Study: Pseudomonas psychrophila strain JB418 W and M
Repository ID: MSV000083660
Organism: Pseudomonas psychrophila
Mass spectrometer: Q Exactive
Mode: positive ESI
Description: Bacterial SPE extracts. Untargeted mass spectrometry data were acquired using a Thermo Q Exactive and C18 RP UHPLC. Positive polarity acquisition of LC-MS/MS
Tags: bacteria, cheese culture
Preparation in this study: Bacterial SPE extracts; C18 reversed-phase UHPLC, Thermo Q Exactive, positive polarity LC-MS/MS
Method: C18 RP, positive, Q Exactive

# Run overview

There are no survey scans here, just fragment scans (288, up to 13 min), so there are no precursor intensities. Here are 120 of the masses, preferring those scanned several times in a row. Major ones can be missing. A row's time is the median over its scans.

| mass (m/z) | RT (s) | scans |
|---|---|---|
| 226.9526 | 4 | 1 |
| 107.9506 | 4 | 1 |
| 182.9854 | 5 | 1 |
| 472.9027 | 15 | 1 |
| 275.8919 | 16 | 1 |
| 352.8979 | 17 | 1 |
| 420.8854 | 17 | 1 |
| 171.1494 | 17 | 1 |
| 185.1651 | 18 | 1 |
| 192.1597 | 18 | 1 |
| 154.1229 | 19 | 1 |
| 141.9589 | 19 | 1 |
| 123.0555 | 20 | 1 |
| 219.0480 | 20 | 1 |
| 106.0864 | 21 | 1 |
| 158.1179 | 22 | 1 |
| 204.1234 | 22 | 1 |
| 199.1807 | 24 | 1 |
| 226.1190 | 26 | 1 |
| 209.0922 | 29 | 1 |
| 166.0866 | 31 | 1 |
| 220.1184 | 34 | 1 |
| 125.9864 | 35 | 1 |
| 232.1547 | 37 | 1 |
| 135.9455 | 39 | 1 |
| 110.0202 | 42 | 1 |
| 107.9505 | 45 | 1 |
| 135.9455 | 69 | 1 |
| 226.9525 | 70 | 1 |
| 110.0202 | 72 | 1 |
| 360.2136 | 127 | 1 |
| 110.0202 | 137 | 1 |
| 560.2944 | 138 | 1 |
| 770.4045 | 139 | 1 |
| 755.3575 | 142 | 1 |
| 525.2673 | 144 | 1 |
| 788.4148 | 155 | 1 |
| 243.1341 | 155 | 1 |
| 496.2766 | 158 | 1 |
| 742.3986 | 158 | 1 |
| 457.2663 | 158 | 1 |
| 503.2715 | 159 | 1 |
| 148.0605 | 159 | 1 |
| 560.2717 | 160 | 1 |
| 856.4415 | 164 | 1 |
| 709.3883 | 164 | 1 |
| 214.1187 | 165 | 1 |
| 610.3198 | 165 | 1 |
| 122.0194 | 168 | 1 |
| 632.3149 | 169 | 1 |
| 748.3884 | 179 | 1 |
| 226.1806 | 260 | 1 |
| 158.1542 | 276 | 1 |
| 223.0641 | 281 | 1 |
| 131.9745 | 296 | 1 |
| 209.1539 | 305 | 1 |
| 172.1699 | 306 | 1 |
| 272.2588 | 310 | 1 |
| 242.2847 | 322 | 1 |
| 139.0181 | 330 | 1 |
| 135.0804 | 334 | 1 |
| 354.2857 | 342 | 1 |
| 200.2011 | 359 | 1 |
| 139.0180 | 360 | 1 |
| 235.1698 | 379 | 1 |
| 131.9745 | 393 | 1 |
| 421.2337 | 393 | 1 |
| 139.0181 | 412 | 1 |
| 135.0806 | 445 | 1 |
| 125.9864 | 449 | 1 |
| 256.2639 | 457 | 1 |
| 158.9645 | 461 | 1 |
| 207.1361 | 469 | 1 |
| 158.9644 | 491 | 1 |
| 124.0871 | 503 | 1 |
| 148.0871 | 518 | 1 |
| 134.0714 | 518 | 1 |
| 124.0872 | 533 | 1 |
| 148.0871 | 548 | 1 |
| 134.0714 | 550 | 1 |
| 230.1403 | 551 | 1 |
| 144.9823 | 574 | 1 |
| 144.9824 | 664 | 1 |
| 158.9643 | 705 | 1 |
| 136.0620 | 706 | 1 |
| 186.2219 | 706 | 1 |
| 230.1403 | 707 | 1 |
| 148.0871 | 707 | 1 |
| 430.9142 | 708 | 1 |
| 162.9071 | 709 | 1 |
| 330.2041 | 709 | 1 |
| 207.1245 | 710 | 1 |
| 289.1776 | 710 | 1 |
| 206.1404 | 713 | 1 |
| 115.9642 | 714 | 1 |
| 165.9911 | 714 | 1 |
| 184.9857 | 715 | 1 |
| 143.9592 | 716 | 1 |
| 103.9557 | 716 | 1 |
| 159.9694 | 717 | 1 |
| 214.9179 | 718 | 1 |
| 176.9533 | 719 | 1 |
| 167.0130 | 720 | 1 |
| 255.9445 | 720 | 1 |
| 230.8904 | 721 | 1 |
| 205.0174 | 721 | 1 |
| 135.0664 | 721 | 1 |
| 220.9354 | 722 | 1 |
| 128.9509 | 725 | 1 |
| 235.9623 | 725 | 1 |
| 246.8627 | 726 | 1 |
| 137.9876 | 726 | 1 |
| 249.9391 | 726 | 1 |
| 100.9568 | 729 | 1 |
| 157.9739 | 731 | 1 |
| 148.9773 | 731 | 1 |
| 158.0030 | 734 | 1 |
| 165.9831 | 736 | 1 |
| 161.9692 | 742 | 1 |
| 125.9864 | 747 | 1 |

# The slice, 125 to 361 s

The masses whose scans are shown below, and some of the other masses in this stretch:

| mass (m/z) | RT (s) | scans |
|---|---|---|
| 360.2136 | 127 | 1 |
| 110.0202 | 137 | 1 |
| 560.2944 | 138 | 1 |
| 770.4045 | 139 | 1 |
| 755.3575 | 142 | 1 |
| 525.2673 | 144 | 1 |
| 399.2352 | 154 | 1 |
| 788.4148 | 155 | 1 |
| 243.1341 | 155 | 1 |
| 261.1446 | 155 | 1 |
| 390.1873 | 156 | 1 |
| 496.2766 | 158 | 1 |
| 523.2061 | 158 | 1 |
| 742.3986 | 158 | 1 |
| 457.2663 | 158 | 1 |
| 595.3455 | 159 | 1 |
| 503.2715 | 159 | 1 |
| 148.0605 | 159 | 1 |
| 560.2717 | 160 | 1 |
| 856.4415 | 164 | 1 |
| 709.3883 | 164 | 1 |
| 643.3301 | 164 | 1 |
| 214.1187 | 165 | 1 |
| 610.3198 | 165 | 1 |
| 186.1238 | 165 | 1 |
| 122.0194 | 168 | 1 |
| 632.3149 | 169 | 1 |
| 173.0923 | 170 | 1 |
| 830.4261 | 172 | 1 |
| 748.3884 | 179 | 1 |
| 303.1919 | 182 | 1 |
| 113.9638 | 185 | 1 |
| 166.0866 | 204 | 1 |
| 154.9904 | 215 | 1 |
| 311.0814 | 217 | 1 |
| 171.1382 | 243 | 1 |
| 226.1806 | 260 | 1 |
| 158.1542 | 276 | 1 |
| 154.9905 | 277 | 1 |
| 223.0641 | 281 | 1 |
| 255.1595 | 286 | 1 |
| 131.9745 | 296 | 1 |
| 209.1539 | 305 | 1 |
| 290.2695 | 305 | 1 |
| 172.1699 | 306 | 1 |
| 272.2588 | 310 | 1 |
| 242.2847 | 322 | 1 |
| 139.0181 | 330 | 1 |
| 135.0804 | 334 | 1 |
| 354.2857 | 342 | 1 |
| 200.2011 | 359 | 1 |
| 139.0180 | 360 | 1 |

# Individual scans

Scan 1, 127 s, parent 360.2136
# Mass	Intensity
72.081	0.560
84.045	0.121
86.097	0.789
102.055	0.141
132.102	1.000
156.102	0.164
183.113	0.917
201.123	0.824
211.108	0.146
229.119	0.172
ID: Tentatively Glu-Val-Leu, CC(C)CC(NC(=O)C(NC(=O)C(N)CCC(=O)O)C(C)C)C(=O)O or a related isomer (C16H29N3O6, [M+H]+). Confidence 0.52. Class: Carboxylic acids and derivatives.
Peaks:
- 72.081 = C4H10N+
- 84.045 = C4H6NO+
- 86.097 = C5H12N+
- 102.055 = C4H8NO2+
- 132.102 = C6H14NO2+
- 156.102 = C8H14NO2+
- 183.113 = C9H15N2O2+ (loss of C7H15NO4)
- 201.123 = C9H17N2O3+ (loss of C7H13NO3)
- 211.108 = C10H15N2O3+ (loss of C6H15NO3)
- 229.119 = C10H17N2O4+ (loss of C6H13NO2)
Structure candidates for C16H29N3O6 [M+H]+, most likely first:
- Glu-Val-Leu, CC(C)CC(NC(=O)C(NC(=O)C(N)CCC(=O)O)C(C)C)C(=O)O 0.36
- Glu-Val-Ile, CCC(C)C(NC(=O)C(NC(=O)C(N)CCC(=O)O)C(C)C)C(=O)O 0.05
- not listed 0.59

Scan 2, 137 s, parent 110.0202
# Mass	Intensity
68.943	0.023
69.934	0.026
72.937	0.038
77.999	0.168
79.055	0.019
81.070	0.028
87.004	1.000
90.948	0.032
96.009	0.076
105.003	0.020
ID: Reads as inorganic or metal-containing ion. A better scan would help confirm this. Confidence 0.90.

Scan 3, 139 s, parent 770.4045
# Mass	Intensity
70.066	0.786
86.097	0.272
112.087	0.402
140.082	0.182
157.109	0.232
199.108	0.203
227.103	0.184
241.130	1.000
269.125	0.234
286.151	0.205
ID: Unknown.

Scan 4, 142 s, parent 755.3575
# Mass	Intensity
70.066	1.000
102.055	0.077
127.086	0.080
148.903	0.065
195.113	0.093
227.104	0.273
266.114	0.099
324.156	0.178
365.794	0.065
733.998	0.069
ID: Ion C32H51N8O13+, likely [M+H]+ of C32H50N8O13; structure open. Confidence 0.88.
Peaks:
- 70.066 = C4H8N+
- 102.055 = C4H8NO2+
- 127.086 = C6H11N2O+
- 195.113 = C10H15N2O2+
- 266.114 = C12H16N3O4+

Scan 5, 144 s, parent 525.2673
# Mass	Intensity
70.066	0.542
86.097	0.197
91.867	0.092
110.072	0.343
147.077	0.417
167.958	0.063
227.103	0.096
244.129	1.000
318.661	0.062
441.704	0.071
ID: Ion C23H37N6O8+, likely [M+H]+ of C23H36N6O8; structure open. Confidence 0.89.
Peaks:
- 70.066 = C4H8N+
- 86.097 = C5H12N+
- 110.072 = C5H8N3+
- 147.077 = C5H11N2O3+
- 244.129 = C10H18N3O4+
Structure candidates for C23H36N6O8 [M+H]+, most likely first:
- CC(C)CC(NC(=O)CNC(=O)C1CCC(=O)N1)C(=O)N1CCCC1C(=O)NC(CCC(N)=O)C(=O)O (in silico) 0.09
- CCC(C)C(NC(=O)CNC(=O)C1CCC(=O)N1)C(=O)N1CCCC1C(=O)NC(CCC(N)=O)C(=O)O (in silico) 0.04
- not listed 0.87

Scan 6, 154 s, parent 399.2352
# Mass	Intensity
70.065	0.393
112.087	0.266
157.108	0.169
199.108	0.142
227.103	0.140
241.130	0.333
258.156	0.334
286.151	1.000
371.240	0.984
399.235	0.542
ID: Best ion formula, uncertain: C17H31N6O5+. Confidence 0.54.
Peaks:
- 70.065 = C4H8N+
- 112.087 = C5H10N3+
- 157.108 = C6H13N4O+
- 199.108 = C9H15N2O3+
- 227.103 = C10H15N2O4+ (loss of C7H16N4O)
- 241.130 = C10H17N4O3+ (loss of C7H14N2O2)
- 258.156 = C10H20N5O3+ (loss of C7H11NO2)
- 286.151 = C11H20N5O4+ (loss of C6H11NO)
- 371.240 = C16H31N6O4+ (loss of CO)
- 399.235 = precursor

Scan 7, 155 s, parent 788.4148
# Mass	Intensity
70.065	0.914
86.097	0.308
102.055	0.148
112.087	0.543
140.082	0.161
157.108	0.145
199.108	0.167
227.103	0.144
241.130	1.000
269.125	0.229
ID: Ion C33H58N9O13+, likely [M+H]+ of C33H57N9O13; structure open. Confidence 0.82. Class: Polypeptides.
Peaks:
- 70.065 = C4H8N+
- 86.097 = C5H12N+
- 102.055 = C4H8NO2+
- 112.087 = C5H10N3+
- 140.082 = C6H10N3O+
- 157.108 = C6H13N4O+
- 199.108 = C9H15N2O3+
- 227.103 = C10H15N2O4+
- 241.130 = C10H17N4O3+

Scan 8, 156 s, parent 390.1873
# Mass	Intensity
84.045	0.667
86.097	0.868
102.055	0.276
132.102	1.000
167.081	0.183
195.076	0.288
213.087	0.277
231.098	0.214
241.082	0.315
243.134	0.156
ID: Tentatively Glu-Glu-Leu, CC(C)CC(NC(=O)C(CCC(=O)O)NC(=O)C(N)CCC(=O)O)C(=O)O or a related isomer (C16H27N3O8, [M+H]+). Confidence 0.52.
Peaks:
- 84.045 = C4H6NO+
- 86.097 = C5H12N+
- 102.055 = C4H8NO2+
- 132.102 = C6H14NO2+
- 167.081 = C8H11N2O2+
- 195.076 = C9H11N2O3+ (loss of C7H17NO5)
- 213.087 = C9H13N2O4+ (loss of C7H15NO4)
- 231.098 = C9H15N2O5+ (loss of C7H13NO3)
- 241.082 = C10H13N2O5+ (loss of C6H15NO3)
- 243.134 = C11H19N2O4+ (loss of C5H9NO4)
Structure candidates for C16H27N3O8 [M+H]+, most likely first:
- Glu-Glu-Leu, CC(C)CC(NC(=O)C(CCC(=O)O)NC(=O)C(N)CCC(=O)O)C(=O)O 0.34
- Glu-Glu-Ile, CCC(C)C(NC(=O)C(CCC(=O)O)NC(=O)C(N)CCC(=O)O)C(=O)O 0.10
- not listed 0.56

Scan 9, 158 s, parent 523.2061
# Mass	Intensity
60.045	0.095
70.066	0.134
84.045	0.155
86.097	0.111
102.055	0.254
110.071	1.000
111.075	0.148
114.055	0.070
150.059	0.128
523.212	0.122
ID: No annotation.

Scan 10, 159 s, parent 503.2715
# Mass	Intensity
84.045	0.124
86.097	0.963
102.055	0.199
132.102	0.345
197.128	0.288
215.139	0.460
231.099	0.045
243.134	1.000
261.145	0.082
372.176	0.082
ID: Tentatively CC(C)CC(N)C(=O)NC(CCC(=O)O)C(=O)NC(CCC(=O)O)C(=O)NC(CC(C)C)C(=O)O or a related isomer (C22H38N4O9, [M+H]+). Confidence 0.52. Class: Polypeptides.
Peaks:
- 84.045 = C4H6NO+
- 86.097 = C5H12N+
- 102.055 = C4H8NO2+
- 132.102 = C6H14NO2+
- 197.128 = C10H17N2O2+
- 215.139 = C10H19N2O3+
- 231.099 = C9H15N2O5+
- 243.134 = C11H19N2O4+
- 261.145 = C11H21N2O5+
- 372.176 = C16H26N3O7+ (loss of C6H13NO2)
Structure candidates for C22H38N4O9 [M+H]+, most likely first:
- CC(C)CC(N)C(=O)NC(CCC(=O)O)C(=O)NC(CCC(=O)O)C(=O)NC(CC(C)C)C(=O)O 0.34
- not listed 0.66

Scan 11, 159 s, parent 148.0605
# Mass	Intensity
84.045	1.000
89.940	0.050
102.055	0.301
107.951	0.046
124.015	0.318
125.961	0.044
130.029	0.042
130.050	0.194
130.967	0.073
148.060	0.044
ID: Tentatively glutamic acid, NC(CCC(=O)O)C(=O)O or a related isomer (C5H9NO4, [M+H]+). Confidence 0.62.
Peaks:
- 84.045 = C4H6NO+ (loss of CH2O2 + H2O)
- 102.055 = C4H8NO2+ (loss of CH2O2)
- 130.050 = C5H8NO3+ (loss of H2O)
- 148.060 = precursor
Structure candidates for C5H9NO4 [M+H]+, most likely first:
- glutamic acid, NC(CCC(=O)O)C(=O)O 0.38
- 4-amino-4-formyloxybutanoic acid, NC(CCC(=O)O)OC=O 0.04
- not listed 0.58

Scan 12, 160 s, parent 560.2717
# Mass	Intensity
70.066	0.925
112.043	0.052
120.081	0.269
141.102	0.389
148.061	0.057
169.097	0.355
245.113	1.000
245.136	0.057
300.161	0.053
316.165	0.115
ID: [M+H]+ of C27H37N5O8; probably CC(N)C(=O)N1CCCC1C(=O)NC(Cc1ccccc1)C(=O)N1CCCC1C(=O)NC(CCC(=O)O)C(=O)O or a near isomer. Confidence 0.76. Class: Polypeptides.
Peaks:
- 70.066 = C4H8N+
- 120.081 = C8H10N+
- 141.102 = C7H13N2O+
- 148.061 = C5H10NO4+
- 169.097 = C8H13N2O2+
- 245.113 = C10H17N2O5+
- 316.165 = C17H22N3O3+

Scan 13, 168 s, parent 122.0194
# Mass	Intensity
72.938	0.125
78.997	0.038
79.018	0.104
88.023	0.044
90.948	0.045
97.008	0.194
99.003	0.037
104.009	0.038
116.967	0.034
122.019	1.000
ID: Neutral losses: H2O to 104.009.

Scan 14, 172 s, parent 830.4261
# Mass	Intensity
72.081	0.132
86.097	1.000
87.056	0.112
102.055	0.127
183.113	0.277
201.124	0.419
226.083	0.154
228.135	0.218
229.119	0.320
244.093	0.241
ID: Ion C35H60N9O14+, likely [M+H]+ of C35H59N9O14; structure open. Confidence 0.81.
Peaks:
- 72.081 = C4H10N+
- 86.097 = C5H12N+
- 87.056 = C3H7N2O+
- 102.055 = C4H8NO2+
- 183.113 = C9H15N2O2+
- 201.124 = C9H17N2O3+
- 228.135 = C10H18N3O3+
- 229.119 = C10H17N2O4+
- 244.093 = C9H14N3O5+

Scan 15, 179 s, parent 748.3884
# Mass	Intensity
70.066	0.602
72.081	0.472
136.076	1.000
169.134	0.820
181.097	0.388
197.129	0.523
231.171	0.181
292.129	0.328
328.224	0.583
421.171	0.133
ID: Tentatively CC(C)CC(NC(=O)C(NC(=O)C1CCCN1C(=O)C(CCC(=O)O)NC(=O)C(CCC(N)=O)NC(=O)C(N)Cc1ccc(O)cc1)C(C)C)C(=O)O or a related isomer (C35H53N7O11, [M+H]+). Confidence 0.54.
Peaks:
- 70.066 = C4H8N+
- 72.081 = C4H10N+
- 136.076 = C8H10NO+
- 169.134 = C9H17N2O+
- 181.097 = C9H13N2O2+
- 197.129 = C10H17N2O2+
- 231.171 = C11H23N2O3+
- 292.129 = C14H18N3O4+

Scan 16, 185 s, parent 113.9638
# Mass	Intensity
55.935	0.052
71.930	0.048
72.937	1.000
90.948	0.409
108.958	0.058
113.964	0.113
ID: Reads as inorganic or metal-containing ion. Confidence 0.80.

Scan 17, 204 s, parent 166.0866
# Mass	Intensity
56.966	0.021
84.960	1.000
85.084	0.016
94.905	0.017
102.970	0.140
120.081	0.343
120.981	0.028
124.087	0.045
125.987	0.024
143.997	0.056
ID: Composition C9H12NO2+; not identified further. Some main peaks are unassigned, so the spectrum may be mixed.

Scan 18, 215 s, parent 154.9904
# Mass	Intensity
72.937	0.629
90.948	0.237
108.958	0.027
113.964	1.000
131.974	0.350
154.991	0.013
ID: Reads as inorganic or metal-containing ion. Confidence 0.80.

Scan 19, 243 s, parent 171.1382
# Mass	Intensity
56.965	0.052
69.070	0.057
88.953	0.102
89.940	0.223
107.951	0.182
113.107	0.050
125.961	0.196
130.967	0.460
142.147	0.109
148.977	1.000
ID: Composition C10H19O2+; not identified further. A better scan would help confirm this. Some main peaks are unassigned, so the spectrum may be mixed.

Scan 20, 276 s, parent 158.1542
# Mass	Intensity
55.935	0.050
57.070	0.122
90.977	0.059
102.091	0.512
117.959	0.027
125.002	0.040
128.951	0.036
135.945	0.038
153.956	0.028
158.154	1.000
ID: Composition C9H20NO+; not identified further. A better scan would help confirm this. Confidence 0.94.
Peaks:
- 57.070 = C4H9+ (loss of C5H11NO)
- 102.091 = C5H12NO+ (loss of C4H8)
- 158.154 = precursor

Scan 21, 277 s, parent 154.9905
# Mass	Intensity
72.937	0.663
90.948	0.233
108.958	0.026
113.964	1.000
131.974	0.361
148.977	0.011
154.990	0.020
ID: Reads as inorganic or metal-containing ion. Confidence 0.80.

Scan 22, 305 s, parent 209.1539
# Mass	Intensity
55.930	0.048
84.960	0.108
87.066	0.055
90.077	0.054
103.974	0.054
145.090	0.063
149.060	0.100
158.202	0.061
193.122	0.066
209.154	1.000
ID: Ion C13H21O2+, likely [M+H]+ of C13H20O2; structure open.

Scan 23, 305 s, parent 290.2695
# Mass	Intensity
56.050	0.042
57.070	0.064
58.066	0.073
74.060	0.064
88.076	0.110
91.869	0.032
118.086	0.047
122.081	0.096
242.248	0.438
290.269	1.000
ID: Ion C16H36NO3+, likely [M+H]+ of C16H35NO3; structure open. Confidence 0.88.
Peaks:
- 56.050 = C3H6N+
- 57.070 = C4H9+
- 58.066 = C3H8N+
- 74.060 = C3H8NO+
- 88.076 = C4H10NO+
- 118.086 = C5H12NO2+ (loss of C11H24O)
- 122.081 = C4H12NO3+ (loss of C12H24)
- 242.248 = C15H32NO+ (loss of CH4O2)
- 290.269 = precursor
Structure candidates for C16H35NO3 [M+H]+, most likely first:
- N,N-bis(2-hydroxyethyl)dodecan-1-amine oxide, CCCCCCCCCCCC[N+]([O-])(CCO)CCO 0.49
- not listed 0.51

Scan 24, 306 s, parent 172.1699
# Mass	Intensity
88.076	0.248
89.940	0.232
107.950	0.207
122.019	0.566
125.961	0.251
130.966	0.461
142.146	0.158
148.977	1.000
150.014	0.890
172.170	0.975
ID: Ion C10H22NO+, likely [M+H]+ of C10H21NO; structure open. Some main peaks are unassigned, so the spectrum may be mixed.

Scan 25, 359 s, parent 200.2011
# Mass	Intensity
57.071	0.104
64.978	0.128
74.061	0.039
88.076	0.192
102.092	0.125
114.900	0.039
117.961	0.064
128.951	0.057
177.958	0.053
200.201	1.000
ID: [M+H]+ of C12H25NO; probably Dodecanamide, CCCCCCCCCCCC(N)=O or a near isomer. Confidence 0.77.
Peaks:
- 57.071 = C4H9+ (loss of C8H17NO)
- 74.061 = C3H8NO+ (loss of C9H18)
- 88.076 = C4H10NO+ (loss of C8H16)
- 102.092 = C5H12NO+ (loss of C7H14)
- 200.201 = precursor

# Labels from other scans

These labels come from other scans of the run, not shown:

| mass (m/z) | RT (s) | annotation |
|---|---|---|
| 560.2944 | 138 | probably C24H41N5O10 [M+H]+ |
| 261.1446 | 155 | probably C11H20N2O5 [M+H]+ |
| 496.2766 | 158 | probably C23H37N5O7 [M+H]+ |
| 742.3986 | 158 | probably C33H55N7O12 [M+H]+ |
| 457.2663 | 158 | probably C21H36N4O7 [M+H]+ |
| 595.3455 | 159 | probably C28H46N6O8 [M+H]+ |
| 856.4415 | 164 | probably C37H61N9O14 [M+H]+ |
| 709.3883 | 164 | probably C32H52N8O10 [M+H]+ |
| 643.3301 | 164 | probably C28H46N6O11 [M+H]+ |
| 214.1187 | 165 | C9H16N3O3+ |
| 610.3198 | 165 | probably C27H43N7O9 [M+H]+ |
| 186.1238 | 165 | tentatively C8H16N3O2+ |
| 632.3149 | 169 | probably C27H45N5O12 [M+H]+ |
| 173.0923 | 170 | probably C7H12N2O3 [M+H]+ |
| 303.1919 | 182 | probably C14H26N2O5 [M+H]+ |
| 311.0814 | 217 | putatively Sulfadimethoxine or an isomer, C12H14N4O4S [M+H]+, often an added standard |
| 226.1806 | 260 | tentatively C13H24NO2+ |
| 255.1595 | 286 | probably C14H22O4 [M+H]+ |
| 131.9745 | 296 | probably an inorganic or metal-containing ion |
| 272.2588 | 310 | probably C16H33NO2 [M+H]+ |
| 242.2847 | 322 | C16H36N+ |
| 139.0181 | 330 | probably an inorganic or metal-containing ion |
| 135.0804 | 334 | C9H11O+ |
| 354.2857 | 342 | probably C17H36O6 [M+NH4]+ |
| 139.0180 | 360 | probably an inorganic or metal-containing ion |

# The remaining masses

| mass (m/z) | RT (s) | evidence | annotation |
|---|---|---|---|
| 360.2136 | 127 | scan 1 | tentatively Glu-Val-Leu or an isomer, C16H29N3O6 [M+H]+ |
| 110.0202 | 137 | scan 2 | probably an inorganic or metal-containing ion |
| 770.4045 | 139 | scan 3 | not assigned |
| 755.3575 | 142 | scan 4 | probably C32H50N8O13 [M+H]+ |
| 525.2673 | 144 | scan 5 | probably C23H36N6O8 [M+H]+ |
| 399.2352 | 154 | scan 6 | tentatively C17H31N6O5+ |
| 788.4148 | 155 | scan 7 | probably C33H57N9O13 [M+H]+ |
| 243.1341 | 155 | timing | probably [M+H-H2O]+ of the molecule that gives 261.1446 (C11H20N2O5) |
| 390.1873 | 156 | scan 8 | tentatively Glu-Glu-Leu or an isomer, C16H27N3O8 [M+H]+ |
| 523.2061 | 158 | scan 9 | not assigned |
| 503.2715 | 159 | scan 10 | tentatively CC(C)CC(N)C(=O)NC(CCC(=O)O)C(=O)NC(CCC(=O)O)C(=O)NC(CC(C)C)C(=O)O or an isomer, C22H38N4O9 [M+H]+ |
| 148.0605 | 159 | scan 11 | tentatively glutamic acid or an isomer, C5H9NO4 [M+H]+ |
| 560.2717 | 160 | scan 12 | likely CC(N)C(=O)N1CCCC1C(=O)NC(Cc1ccccc1)C(=O)N1CCCC1C(=O)NC(CCC(=O)O)C(=O)O or an isomer, C27H37N5O8 [M+H]+ |
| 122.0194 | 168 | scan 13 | not assigned |
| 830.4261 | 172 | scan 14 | probably C35H59N9O14 [M+H]+ |
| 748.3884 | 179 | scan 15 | tentatively CC(C)CC(NC(=O)C(NC(=O)C1CCCN1C(=O)C(CCC(=O)O)NC(=O)C(CCC(N)=O)NC(=O)C(N)Cc1ccc(O)cc1)C(C)C)C(=O)O or an isomer, C35H53N7O11 [M+H]+ |
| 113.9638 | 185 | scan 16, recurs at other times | probably an inorganic or metal-containing ion (perhaps background, or a peak's tail) |
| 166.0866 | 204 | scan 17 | probably C9H12NO2+ (the spectrum may be mixed) |
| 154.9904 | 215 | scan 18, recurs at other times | probably an inorganic or metal-containing ion (perhaps background, or a peak's tail) |
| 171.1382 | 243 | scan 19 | probably C10H19O2+ (the spectrum may be mixed) |
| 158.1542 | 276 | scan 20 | probably C9H20NO+ |
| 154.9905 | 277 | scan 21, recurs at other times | probably an inorganic or metal-containing ion (perhaps background, or a peak's tail) |
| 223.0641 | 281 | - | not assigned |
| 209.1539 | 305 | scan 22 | probably C13H20O2 [M+H]+ |
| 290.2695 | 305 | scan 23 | probably C16H35NO3 [M+H]+ |
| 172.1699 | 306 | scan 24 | probably C10H21NO [M+H]+ (the spectrum may be mixed) |
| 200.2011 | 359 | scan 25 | likely Dodecanamide or an isomer, C12H25NO [M+H]+, usually a lab contaminant |

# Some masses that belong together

- At 155 s, 2 masses probably come from one molecule, C11H20N2O5: 261.1446 [M+H]+ and 243.1341 [M+H-H2O]+.